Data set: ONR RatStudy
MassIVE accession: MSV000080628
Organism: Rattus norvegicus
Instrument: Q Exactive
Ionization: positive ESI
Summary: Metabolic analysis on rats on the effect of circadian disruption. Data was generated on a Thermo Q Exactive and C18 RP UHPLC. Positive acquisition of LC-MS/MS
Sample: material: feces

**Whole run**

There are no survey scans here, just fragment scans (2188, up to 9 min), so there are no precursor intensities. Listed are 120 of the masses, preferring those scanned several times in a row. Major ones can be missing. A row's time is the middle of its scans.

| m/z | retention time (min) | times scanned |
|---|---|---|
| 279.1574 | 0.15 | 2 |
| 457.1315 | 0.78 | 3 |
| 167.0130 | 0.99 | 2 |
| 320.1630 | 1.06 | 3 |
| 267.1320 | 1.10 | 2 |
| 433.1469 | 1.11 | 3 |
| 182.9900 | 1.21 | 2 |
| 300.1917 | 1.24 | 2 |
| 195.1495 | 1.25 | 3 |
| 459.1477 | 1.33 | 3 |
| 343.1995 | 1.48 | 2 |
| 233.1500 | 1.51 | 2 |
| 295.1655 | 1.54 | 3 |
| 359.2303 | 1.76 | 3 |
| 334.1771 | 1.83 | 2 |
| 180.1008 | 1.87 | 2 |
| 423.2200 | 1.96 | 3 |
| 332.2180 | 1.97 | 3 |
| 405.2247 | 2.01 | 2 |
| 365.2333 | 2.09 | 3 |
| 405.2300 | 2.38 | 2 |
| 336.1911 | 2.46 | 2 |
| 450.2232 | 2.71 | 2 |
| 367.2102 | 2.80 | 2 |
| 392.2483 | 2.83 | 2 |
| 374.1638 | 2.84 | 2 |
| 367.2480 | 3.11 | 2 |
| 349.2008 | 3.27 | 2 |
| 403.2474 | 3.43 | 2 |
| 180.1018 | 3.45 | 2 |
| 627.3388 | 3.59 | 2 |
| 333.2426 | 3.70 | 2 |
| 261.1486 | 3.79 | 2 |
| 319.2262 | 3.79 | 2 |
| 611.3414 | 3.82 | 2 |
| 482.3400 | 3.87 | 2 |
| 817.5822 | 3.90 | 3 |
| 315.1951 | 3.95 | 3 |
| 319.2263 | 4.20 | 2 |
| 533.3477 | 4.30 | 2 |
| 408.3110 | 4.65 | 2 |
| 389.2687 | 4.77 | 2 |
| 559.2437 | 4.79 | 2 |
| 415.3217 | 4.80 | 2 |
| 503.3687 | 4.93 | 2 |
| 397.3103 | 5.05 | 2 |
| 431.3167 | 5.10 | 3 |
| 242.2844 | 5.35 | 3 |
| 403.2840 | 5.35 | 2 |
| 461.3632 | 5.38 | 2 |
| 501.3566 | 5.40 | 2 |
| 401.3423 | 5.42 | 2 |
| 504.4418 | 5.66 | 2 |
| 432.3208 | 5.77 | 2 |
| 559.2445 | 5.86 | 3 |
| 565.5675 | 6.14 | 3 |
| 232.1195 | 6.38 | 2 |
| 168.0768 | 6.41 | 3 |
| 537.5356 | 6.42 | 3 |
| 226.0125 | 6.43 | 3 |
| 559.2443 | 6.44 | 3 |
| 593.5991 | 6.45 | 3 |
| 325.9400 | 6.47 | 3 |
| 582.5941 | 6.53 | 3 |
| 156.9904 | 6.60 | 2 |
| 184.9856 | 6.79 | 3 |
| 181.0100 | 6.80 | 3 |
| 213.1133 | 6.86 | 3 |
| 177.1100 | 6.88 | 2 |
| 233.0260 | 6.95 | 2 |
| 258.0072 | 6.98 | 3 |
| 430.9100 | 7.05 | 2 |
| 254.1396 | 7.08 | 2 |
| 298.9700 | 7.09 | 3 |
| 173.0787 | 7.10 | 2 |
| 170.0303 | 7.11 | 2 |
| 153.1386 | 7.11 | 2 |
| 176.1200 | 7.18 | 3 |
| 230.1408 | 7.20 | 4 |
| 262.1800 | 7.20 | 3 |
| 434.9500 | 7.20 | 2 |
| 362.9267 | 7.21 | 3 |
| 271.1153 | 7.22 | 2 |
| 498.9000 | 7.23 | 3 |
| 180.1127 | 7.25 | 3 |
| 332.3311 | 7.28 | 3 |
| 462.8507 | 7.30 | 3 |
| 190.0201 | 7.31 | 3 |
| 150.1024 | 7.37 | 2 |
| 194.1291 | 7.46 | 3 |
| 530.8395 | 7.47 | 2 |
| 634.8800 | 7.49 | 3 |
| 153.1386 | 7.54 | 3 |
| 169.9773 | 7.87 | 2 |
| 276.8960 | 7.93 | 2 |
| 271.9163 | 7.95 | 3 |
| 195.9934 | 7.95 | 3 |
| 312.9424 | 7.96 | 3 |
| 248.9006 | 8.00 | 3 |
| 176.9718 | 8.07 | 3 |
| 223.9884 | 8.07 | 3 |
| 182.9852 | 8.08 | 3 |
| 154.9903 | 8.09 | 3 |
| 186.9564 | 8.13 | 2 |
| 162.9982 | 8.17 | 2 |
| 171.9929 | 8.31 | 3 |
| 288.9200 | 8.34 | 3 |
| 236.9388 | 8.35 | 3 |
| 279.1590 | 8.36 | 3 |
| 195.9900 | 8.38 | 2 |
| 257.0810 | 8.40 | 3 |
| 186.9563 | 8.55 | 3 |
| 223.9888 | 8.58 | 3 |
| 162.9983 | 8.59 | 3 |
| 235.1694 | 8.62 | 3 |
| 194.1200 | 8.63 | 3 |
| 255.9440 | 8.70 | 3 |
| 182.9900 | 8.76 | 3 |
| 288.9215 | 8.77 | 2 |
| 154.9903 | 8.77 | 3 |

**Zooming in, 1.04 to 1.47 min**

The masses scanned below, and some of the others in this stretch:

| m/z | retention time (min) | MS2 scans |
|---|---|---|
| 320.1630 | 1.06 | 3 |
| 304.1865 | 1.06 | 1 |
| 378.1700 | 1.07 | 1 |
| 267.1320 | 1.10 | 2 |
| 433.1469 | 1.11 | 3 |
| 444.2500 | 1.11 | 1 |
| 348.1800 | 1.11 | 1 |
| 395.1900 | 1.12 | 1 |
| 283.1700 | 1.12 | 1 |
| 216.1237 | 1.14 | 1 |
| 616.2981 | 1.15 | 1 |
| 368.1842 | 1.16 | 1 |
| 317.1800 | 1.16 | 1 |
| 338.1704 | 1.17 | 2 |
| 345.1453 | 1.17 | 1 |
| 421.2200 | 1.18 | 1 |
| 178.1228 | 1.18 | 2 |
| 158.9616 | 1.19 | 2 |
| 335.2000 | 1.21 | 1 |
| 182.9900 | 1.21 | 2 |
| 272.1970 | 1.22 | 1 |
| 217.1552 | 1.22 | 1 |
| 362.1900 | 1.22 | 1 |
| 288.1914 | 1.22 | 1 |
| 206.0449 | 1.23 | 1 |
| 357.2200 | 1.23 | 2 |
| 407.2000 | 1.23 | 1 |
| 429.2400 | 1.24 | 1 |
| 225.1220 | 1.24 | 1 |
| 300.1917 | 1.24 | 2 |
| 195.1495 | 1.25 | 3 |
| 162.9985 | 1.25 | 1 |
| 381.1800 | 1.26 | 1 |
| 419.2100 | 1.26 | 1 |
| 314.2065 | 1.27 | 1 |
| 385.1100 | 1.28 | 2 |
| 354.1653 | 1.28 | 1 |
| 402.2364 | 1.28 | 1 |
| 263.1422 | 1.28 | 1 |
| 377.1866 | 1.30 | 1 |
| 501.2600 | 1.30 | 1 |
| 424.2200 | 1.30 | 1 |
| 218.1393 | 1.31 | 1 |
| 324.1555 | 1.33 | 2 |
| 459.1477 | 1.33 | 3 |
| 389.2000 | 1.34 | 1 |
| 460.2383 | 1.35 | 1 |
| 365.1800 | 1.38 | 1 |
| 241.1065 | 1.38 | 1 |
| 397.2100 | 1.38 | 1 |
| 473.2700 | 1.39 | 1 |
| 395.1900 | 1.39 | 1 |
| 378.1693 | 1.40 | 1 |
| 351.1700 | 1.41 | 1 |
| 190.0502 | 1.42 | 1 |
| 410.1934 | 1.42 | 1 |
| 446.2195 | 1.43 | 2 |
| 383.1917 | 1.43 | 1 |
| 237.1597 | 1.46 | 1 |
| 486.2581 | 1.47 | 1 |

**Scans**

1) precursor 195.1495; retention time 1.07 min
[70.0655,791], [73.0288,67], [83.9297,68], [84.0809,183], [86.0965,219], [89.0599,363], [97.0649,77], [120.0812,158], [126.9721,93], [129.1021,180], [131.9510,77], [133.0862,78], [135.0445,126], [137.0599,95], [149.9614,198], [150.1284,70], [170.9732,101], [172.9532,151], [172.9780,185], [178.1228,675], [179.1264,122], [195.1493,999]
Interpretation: Ion C11H19N2O+, likely [M+NH4]+ of C11H15NO; structure open. A better scan would help confirm this.
Peaks: m/z 70.0655 C4H8N+; m/z 84.0809 C5H10N+; m/z 86.0965 C5H12N+; m/z 97.0649 C6H9O+ loss of C5H10N2; m/z 120.0812 C8H10N+ loss of C3H9NO; m/z 129.1021 C6H13N2O+ loss of C5H6; m/z 150.1284 C10H16N+ loss of CH3NO; m/z 178.1228 C11H16NO+ loss of NH3; m/z 195.1493 C11H19N2O+ precursor

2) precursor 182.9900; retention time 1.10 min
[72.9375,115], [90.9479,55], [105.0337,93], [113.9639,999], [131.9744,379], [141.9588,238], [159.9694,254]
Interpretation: Reads as inorganic or metal-containing ion. A better scan would help confirm this.

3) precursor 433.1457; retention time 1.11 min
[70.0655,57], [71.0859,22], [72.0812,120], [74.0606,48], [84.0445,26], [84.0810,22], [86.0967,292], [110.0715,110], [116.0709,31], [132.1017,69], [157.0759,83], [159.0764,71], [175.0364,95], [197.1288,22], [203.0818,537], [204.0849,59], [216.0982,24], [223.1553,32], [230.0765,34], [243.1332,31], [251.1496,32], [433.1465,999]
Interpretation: By mass alone: 159.0764 C6H11N2O3+, 157.0759 C10H9N2+, 116.0709 C5H10NO2+, 86.0967 C5H12N+, 74.0606 C3H8NO+, 72.0812 C4H10N+, 70.0655 C4H8N+.

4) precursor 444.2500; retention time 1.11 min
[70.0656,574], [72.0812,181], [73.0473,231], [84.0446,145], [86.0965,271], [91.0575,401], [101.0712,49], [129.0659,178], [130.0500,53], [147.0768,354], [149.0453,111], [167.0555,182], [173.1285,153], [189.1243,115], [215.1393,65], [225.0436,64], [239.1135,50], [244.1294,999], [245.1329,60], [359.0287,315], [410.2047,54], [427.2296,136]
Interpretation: By mass alone: 130.0500 C5H8NO3+, 129.0659 C5H9N2O2+, 86.0965 C5H12N+, 84.0446 C4H6NO+, 72.0812 C4H10N+, 70.0656 C4H8N+.

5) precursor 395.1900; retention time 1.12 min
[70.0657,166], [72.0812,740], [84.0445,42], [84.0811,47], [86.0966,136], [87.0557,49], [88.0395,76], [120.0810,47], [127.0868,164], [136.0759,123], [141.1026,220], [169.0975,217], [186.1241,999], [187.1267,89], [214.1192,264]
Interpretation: Tentatively Asn-Val-Tyr, CC(C)C(NC(=O)C(N)CC(N)=O)C(=O)NC(Cc1ccc(O)cc1)C(=O)O or a related isomer (C18H26N4O6, [M+H]+).
Peaks: m/z 70.0657 C4H8N+; m/z 72.0812 C4H10N+; m/z 84.0445 C4H6NO+; m/z 84.0811 C5H10N+; m/z 86.0966 C5H12N+; m/z 87.0557 C3H7N2O+; m/z 88.0395 C3H6NO2+; m/z 120.0810 C8H10N+; m/z 127.0868 C6H11N2O+; m/z 136.0759 C8H10NO+; m/z 141.1026 C7H13N2O+; m/z 169.0975 C8H13N2O2+; m/z 186.1241 C8H16N3O2+; m/z 214.1192 C9H16N3O3+

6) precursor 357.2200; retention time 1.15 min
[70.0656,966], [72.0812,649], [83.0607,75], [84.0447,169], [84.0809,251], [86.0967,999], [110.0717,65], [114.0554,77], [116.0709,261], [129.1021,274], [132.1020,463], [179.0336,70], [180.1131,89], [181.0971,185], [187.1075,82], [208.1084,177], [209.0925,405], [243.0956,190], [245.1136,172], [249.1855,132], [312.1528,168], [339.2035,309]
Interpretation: Candidate ion formulas, none certain: C18H33N2O3S+ 0.35. By mass alone: 116.0709 C5H10NO2+, 114.0554 C5H8NO2+, 86.0967 C5H12N+, 84.0809 C5H10N+, 84.0447 C4H6NO+, 83.0607 C4H7N2+, 72.0812 C4H10N+, 70.0656 C4H8N+.

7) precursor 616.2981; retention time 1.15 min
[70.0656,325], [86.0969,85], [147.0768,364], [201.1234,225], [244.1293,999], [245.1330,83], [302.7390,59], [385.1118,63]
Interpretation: By mass alone: 86.0969 C5H12N+, 70.0656 C4H8N+.

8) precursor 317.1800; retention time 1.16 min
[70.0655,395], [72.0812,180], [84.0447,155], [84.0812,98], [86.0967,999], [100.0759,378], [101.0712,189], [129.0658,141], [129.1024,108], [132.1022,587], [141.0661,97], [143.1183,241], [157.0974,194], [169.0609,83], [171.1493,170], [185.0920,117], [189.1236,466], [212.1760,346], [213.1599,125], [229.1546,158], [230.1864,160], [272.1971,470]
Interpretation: Ion C13H25N4O5+, likely [M+H]+ of C13H24N4O5; structure open. A better scan would help confirm this.
Peaks: m/z 70.0655 C4H8N+; m/z 72.0812 C4H10N+; m/z 84.0447 C4H6NO+; m/z 84.0812 C5H10N+; m/z 86.0967 C5H12N+; m/z 100.0759 C5H10NO+; m/z 101.0712 C4H9N2O+; m/z 129.0658 C5H9N2O2+; m/z 129.1024 C6H13N2O+; m/z 132.1022 C6H14NO2+; m/z 141.0661 C6H9N2O2+; m/z 143.1183 C7H15N2O+; m/z 157.0974 C7H13N2O2+; m/z 169.0609 C7H9N2O3+; m/z 171.1493 C9H19N2O+; m/z 185.0920 C8H13N2O3+; m/z 189.1236 C8H17N2O3+; m/z 212.1760 C11H22N3O+; m/z 213.1599 C11H21N2O2+; m/z 229.1546 C11H21N2O3+ loss of C2H4N2O2; m/z 230.1864 C11H24N3O2+ loss of C2HNO3

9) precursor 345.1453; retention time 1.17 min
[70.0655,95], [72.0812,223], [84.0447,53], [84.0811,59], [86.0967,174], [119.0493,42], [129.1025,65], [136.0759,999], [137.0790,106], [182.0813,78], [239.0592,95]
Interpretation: C18H20N2O5, [M+H]+: Tyr-Tyr or an isomer (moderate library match). NC(Cc1ccc(O)cc1)C(=O)NC(Cc1ccc(O)cc1)C(=O)O. Belongs to Organic acids and derivatives / Carboxylic acids and derivatives.
Peaks: m/z 84.0447 C4H6NO+; m/z 84.0811 C5H10N+; m/z 86.0967 C5H12N+; m/z 119.0493 C8H7O+; m/z 129.1025 C6H13N2O+; m/z 136.0759 C8H10NO+; m/z 182.0813 C9H12NO3+

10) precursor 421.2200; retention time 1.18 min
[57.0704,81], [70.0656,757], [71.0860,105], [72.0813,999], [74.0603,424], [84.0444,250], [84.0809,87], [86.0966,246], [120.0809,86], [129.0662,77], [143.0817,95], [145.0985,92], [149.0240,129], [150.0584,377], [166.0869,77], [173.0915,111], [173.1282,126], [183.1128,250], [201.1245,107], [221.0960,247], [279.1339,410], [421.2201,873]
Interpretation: By mass alone: 173.0915 C7H13N2O3+, 143.0817 C6H11N2O2+, 120.0809 C8H10N+, 86.0966 C5H12N+, 84.0809 C5H10N+, 84.0444 C4H6NO+, 74.0603 C3H8NO+, 72.0813 C4H10N+, 71.0860 C5H11+, 70.0656 C4H8N+, 57.0704 C4H9+.

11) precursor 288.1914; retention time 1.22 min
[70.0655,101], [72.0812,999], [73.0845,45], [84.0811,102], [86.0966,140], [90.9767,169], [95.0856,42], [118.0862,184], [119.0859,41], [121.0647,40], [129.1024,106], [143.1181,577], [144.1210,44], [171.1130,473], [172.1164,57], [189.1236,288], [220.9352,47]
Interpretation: Tentatively Val-Ala-Val, CC(NC(=O)C(N)C(C)C)C(=O)NC(C(=O)O)C(C)C or a related isomer (C13H25N3O4, [M+H]+). Class: Polypeptides.
Peaks: m/z 70.0655 C4H8N+; m/z 72.0812 C4H10N+; m/z 84.0811 C5H10N+; m/z 86.0966 C5H12N+; m/z 95.0856 C7H11+; m/z 118.0862 C5H12NO2+; m/z 119.0859 C9H11+; m/z 121.0647 C8H9O+; m/z 129.1024 C6H13N2O+; m/z 143.1181 C7H15N2O+; m/z 171.1130 C8H15N2O2+; m/z 189.1236 C8H17N2O3+ loss of C5H9NO

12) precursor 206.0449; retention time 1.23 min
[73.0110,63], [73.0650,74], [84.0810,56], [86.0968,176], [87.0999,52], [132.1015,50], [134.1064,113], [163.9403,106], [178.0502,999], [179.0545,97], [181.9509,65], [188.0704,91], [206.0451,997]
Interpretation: The ion is C10H8NO4+. A better scan would help confirm this.
Peaks: m/z 178.0502 C9H8NO3+ loss of CO; m/z 206.0451 C10H8NO4+ precursor
Structure candidates for C10H7NO4 [M+H]+, most likely first: xanthurenic acid, O=C(O)c1cc(O)c2cccc(O)c2n1: 24%; 4,8-dioxo-1,5-dihydroquinoline-2-carboxylic acid, O=C(O)c1cc(=O)c2c([nH]1)C(=O)C=CC2: 4%; something else: 72%

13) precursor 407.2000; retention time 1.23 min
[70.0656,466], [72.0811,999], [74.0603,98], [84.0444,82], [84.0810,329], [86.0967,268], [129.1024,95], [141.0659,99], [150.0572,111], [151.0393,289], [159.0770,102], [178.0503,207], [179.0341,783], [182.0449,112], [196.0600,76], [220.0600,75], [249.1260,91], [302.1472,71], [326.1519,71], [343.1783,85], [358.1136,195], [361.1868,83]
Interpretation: Candidate ion formulas, none certain: C21H31N2O4S+ 0.25. By mass alone: 141.0659 C6H9N2O2+, 86.0967 C5H12N+, 84.0810 C5H10N+, 84.0444 C4H6NO+, 74.0603 C3H8NO+, 72.0811 C4H10N+, 70.0656 C4H8N+.

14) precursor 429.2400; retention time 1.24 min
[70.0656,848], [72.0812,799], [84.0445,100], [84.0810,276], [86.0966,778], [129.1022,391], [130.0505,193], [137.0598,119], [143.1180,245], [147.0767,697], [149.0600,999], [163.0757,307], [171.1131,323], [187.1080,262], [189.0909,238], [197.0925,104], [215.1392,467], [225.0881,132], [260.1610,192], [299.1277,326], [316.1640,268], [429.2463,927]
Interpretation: Candidate ion formulas, none certain: C24H33N2O5+ 0.12. By mass alone: 130.0505 C5H8NO3+, 86.0966 C5H12N+, 84.0810 C5H10N+, 84.0445 C4H6NO+, 72.0812 C4H10N+, 70.0656 C4H8N+.

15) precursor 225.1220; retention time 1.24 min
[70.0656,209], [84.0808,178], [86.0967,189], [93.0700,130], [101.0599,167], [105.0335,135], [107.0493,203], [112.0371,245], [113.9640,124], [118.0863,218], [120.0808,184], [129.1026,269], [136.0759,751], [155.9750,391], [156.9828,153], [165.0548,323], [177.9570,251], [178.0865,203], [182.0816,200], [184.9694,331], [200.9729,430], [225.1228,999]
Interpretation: Tentative composition C11H17N2O3+. A better scan would help confirm this.
Peaks: m/z 70.0656 C4H8N+; m/z 84.0808 C5H10N+; m/z 86.0967 C5H12N+; m/z 93.0700 C7H9+; m/z 101.0599 C5H9O2+; m/z 105.0335 C7H5O+; m/z 107.0493 C7H7O+; m/z 118.0863 C5H12NO2+; m/z 120.0808 C8H10N+; m/z 129.1026 C6H13N2O+ loss of C5H4O2; m/z 136.0759 C8H10NO+ loss of C3H7NO2; m/z 165.0548 C9H9O3+ loss of C2H8N2; m/z 178.0865 C10H12NO2+ loss of CH5NO; m/z 182.0816 C9H12NO3+ loss of C2H5N; m/z 225.1228 C11H17N2O3+ precursor
Structure candidates for C11H16N2O3 [M+H]+, most likely first: 2-amino-6-(2-formylpyrrol-1-yl)hexanoic acid, NC(CCCCn1cccc1C=O)C(=O)O: 14%; O=CNC(CCCCn1cccc1)C(=O)O (in silico): 3%; something else: 83%

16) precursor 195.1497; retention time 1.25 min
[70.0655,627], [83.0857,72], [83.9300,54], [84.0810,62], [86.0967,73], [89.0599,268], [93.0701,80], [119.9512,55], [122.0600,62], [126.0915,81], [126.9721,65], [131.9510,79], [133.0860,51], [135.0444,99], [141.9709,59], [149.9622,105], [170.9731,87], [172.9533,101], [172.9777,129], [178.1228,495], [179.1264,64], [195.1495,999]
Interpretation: The ion is C11H19N2O+. A better scan would help confirm this.
Peaks: m/z 70.0655 C4H8N+; m/z 83.0857 C6H11+; m/z 84.0810 C5H10N+; m/z 86.0967 C5H12N+; m/z 93.0701 C7H9+; m/z 122.0600 C7H8NO+ loss of C4H11N; m/z 126.0915 C7H12NO+ loss of C4H7N; m/z 178.1228 C11H16NO+ loss of NH3; m/z 195.1495 C11H19N2O+ precursor

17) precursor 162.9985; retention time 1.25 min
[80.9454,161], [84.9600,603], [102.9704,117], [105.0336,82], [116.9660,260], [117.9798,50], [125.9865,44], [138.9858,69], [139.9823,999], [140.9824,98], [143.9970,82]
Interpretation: Reads as inorganic or metal-containing ion. A better scan would help confirm this.

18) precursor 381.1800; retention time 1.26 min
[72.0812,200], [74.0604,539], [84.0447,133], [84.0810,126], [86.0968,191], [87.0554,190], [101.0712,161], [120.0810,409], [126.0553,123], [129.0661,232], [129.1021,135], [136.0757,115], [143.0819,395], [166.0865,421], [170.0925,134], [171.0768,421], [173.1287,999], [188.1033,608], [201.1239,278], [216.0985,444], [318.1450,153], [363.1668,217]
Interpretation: [M+H]+ of C17H24N4O6; probably Asn-Thr-Phe, CC(O)C(NC(=O)C(N)CC(N)=O)C(=O)NC(Cc1ccccc1)C(=O)O or a near isomer. Class: Polypeptides.
Peaks: m/z 72.0812 C4H10N+; m/z 74.0604 C3H8NO+; m/z 84.0447 C4H6NO+; m/z 84.0810 C5H10N+; m/z 86.0968 C5H12N+; m/z 87.0554 C3H7N2O+; m/z 101.0712 C4H9N2O+; m/z 120.0810 C8H10N+; m/z 126.0553 C6H8NO2+; m/z 129.0661 C5H9N2O2+; m/z 129.1021 C6H13N2O+; m/z 136.0757 C8H10NO+; m/z 143.0819 C6H11N2O2+; m/z 166.0865 C9H12NO2+; m/z 170.0925 C7H12N3O2+; m/z 171.0768 C7H11N2O3+; m/z 173.1287 C8H17N2O2+; m/z 188.1033 C7H14N3O3+; m/z 201.1239 C9H17N2O3+; m/z 216.0985 C8H14N3O4+; m/z 318.1450 C16H20N3O4+ loss of CH5NO2; m/z 363.1668 C17H23N4O5+ loss of H2O

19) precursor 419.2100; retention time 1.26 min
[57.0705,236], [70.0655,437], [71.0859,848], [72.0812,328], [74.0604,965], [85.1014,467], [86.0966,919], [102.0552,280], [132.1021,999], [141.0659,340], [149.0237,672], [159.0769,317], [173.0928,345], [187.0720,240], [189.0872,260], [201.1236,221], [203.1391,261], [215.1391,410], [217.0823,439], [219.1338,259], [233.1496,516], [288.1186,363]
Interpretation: By mass alone: 141.0659 C6H9N2O2+, 102.0552 C4H8NO2+, 86.0966 C5H12N+, 85.1014 C6H13+, 74.0604 C3H8NO+, 72.0812 C4H10N+, 71.0859 C5H11+, 70.0655 C4H8N+, 57.0705 C4H9+.

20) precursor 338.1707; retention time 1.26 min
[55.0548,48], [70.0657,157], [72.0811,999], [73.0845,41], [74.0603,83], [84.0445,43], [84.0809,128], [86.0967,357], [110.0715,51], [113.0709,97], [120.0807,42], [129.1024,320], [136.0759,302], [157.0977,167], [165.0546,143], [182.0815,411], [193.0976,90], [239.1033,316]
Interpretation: Tentatively Val-Gly-Tyr, CC(C)C(N)C(=O)NCC(=O)NC(Cc1ccc(O)cc1)C(=O)O or a related isomer (C16H23N3O5, [M+H]+).
Peaks: m/z 55.0548 C4H7+; m/z 70.0657 C4H8N+; m/z 72.0811 C4H10N+; m/z 74.0603 C3H8NO+; m/z 84.0445 C4H6NO+; m/z 84.0809 C5H10N+; m/z 86.0967 C5H12N+; m/z 110.0715 C5H8N3+; m/z 113.0709 C5H9N2O+; m/z 120.0807 C8H10N+; m/z 129.1024 C6H13N2O+; m/z 136.0759 C8H10NO+; m/z 157.0977 C7H13N2O2+; m/z 165.0546 C9H9O3+; m/z 182.0815 C9H12NO3+; m/z 193.0976 C10H13N2O2+; m/z 239.1033 C11H15N2O4+ loss of C5H9NO
Structure candidates for C16H23N3O5 [M+H]+, most likely first: Val-Gly-Tyr, CC(C)C(N)C(=O)NCC(=O)NC(Cc1ccc(O)cc1)C(=O)O: 34%; Gly-Val-Tyr, CC(C)C(NC(=O)CN)C(=O)NC(Cc1ccc(O)cc1)C(=O)O: 8%; something else: 58%

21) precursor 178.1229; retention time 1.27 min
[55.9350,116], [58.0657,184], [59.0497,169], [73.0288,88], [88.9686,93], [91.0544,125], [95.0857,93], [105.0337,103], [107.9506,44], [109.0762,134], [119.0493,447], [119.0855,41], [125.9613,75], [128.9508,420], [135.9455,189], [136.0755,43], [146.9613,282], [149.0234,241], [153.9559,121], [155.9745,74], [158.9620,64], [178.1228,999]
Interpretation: [M]+ of C11H16NO; best candidate, uncertain: trimethyl(phenacyl)azanium, C[N+](C)(C)CC(=O)c1ccccc1.

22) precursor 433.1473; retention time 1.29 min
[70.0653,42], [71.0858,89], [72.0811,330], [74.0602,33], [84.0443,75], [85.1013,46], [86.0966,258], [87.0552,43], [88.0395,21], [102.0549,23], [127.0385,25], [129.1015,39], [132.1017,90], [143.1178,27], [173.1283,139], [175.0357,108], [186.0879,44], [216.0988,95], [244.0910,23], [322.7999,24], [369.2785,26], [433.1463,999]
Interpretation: Comes out with scan 5, and the two masses fit one molecule, C18H26N4O6, as [M+H]+ there and [M+K]+ here. From this scan alone: By mass alone: 102.0549 C4H8NO2+, 88.0395 C3H6NO2+, 87.0552 C3H7N2O+, 86.0966 C5H12N+, 85.1013 C6H13+, 84.0443 C4H6NO+, 74.0602 C3H8NO+, 72.0811 C4H10N+, 71.0858 C5H11+, 70.0653 C4H8N+.

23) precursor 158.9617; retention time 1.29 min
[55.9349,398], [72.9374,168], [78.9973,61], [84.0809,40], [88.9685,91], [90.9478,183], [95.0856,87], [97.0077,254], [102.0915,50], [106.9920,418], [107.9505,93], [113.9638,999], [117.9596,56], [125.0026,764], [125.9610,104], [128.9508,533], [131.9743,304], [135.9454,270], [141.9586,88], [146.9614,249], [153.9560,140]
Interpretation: Reads as salt cluster ion.

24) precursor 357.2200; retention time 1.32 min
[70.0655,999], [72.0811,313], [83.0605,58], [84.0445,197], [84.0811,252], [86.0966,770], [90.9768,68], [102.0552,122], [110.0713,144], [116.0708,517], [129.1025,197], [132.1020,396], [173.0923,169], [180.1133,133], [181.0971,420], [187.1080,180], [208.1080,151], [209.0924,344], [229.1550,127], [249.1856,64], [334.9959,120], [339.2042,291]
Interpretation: Candidate ion formulas, none certain: C18H33N2O3S+ 0.12. By mass alone: 129.1025 C6H13N2O+, 116.0708 C5H10NO2+, 102.0552 C4H8NO2+, 86.0966 C5H12N+, 84.0811 C5H10N+, 84.0445 C4H6NO+, 83.0605 C4H7N2+, 72.0811 C4H10N+, 70.0655 C4H8N+.

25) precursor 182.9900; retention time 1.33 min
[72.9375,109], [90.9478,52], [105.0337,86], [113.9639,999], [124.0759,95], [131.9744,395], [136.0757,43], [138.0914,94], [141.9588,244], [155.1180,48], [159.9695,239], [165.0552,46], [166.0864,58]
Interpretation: Reads as inorganic or metal-containing ion.

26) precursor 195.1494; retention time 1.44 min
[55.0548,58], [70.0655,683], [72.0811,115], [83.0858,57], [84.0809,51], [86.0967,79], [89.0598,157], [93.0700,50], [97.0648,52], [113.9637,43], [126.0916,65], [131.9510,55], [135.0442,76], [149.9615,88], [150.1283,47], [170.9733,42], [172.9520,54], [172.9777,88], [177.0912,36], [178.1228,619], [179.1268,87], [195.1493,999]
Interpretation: The ion is C11H19N2O+. A better scan would help confirm this.
Peaks: m/z 55.0548 C4H7+; m/z 70.0655 C4H8N+; m/z 72.0811 C4H10N+; m/z 83.0858 C6H11+; m/z 84.0809 C5H10N+; m/z 86.0967 C5H12N+; m/z 93.0700 C7H9+; m/z 97.0648 C6H9O+ loss of C5H10N2; m/z 126.0916 C7H12NO+ loss of C4H7N; m/z 150.1283 C10H16N+ loss of CH3NO; m/z 178.1228 C11H16NO+ loss of NH3; m/z 195.1493 C11H19N2O+ precursor

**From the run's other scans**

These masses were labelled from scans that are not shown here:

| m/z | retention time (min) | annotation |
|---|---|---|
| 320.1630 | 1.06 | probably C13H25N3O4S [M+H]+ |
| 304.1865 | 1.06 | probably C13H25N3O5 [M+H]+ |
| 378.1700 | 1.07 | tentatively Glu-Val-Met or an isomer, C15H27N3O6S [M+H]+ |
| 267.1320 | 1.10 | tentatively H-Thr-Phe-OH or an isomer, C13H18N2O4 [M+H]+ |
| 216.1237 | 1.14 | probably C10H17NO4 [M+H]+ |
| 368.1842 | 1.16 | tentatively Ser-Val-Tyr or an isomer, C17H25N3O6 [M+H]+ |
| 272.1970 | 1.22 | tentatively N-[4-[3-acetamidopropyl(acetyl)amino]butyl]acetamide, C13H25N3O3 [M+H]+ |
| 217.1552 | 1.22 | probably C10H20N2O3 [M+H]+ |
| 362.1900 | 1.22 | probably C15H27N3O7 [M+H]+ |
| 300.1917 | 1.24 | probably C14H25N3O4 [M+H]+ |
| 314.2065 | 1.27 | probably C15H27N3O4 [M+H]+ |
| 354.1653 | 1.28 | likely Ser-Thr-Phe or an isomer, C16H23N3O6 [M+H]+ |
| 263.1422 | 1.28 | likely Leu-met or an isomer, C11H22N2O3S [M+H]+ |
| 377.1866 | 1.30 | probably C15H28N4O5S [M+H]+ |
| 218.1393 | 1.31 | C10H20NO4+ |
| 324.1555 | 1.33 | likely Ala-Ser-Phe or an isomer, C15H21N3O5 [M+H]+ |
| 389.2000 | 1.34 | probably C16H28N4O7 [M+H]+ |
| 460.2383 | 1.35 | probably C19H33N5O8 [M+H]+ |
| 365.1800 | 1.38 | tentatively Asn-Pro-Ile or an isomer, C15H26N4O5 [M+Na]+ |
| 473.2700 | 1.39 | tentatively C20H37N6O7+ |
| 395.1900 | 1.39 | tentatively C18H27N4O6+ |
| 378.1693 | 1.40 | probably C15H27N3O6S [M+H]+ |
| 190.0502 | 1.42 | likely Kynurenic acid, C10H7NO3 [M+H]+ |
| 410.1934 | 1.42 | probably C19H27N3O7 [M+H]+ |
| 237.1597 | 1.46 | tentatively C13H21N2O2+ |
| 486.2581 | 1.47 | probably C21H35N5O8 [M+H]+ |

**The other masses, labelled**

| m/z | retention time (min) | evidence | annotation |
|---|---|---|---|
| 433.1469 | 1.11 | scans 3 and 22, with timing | probably [M+K]+ of the molecule that gives 395.1900 (tentatively Asn-Val-Tyr or an isomer) |
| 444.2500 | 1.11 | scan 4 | no label |
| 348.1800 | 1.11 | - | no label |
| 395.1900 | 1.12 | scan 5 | tentatively Asn-Val-Tyr or an isomer, C18H26N4O6 [M+H]+ |
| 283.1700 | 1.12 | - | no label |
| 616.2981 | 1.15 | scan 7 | no label |
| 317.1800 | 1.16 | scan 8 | probably C13H24N4O5 [M+H]+ |
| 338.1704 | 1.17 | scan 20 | tentatively Val-Gly-Tyr or an isomer, C16H23N3O5 [M+H]+ |
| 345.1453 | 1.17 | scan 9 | tentatively Tyr-Tyr or an isomer, C18H20N2O5 [M+H]+ |
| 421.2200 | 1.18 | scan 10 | no label |
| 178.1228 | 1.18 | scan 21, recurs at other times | tentatively trimethyl(phenacyl)azanium, C11H16NO [M]+ (perhaps background, or a peak's tail) |
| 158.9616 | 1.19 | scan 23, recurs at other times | probably a salt cluster ion (perhaps background, or a peak's tail) |
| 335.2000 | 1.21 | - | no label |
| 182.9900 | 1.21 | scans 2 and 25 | probably an inorganic or metal-containing ion |
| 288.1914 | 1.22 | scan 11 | tentatively Val-Ala-Val or an isomer, C13H25N3O4 [M+H]+ |
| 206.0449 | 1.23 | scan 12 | probably C10H8NO4+ |
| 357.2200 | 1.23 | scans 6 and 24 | no label |
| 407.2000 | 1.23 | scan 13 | no label |
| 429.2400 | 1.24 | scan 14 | no label |
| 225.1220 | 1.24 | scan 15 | tentatively C11H17N2O3+ |
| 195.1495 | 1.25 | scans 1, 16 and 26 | probably C11H15NO [M+NH4]+ |
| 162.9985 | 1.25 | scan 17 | probably an inorganic or metal-containing ion |
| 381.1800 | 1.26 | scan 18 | likely Asn-Thr-Phe or an isomer, C17H24N4O6 [M+H]+ |
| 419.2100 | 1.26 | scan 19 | no label |
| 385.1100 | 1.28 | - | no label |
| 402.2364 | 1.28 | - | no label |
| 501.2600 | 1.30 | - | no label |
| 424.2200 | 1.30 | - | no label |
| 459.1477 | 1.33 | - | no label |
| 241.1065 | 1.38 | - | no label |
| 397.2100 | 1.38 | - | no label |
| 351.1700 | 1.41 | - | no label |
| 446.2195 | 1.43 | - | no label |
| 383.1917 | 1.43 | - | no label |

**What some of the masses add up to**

- At 1.12 min, 2 masses probably come from one molecule, tentatively Asn-Val-Tyr or an isomer (C18H26N4O6): 395.1900 [M+H]+ and 433.1469 [M+K]+.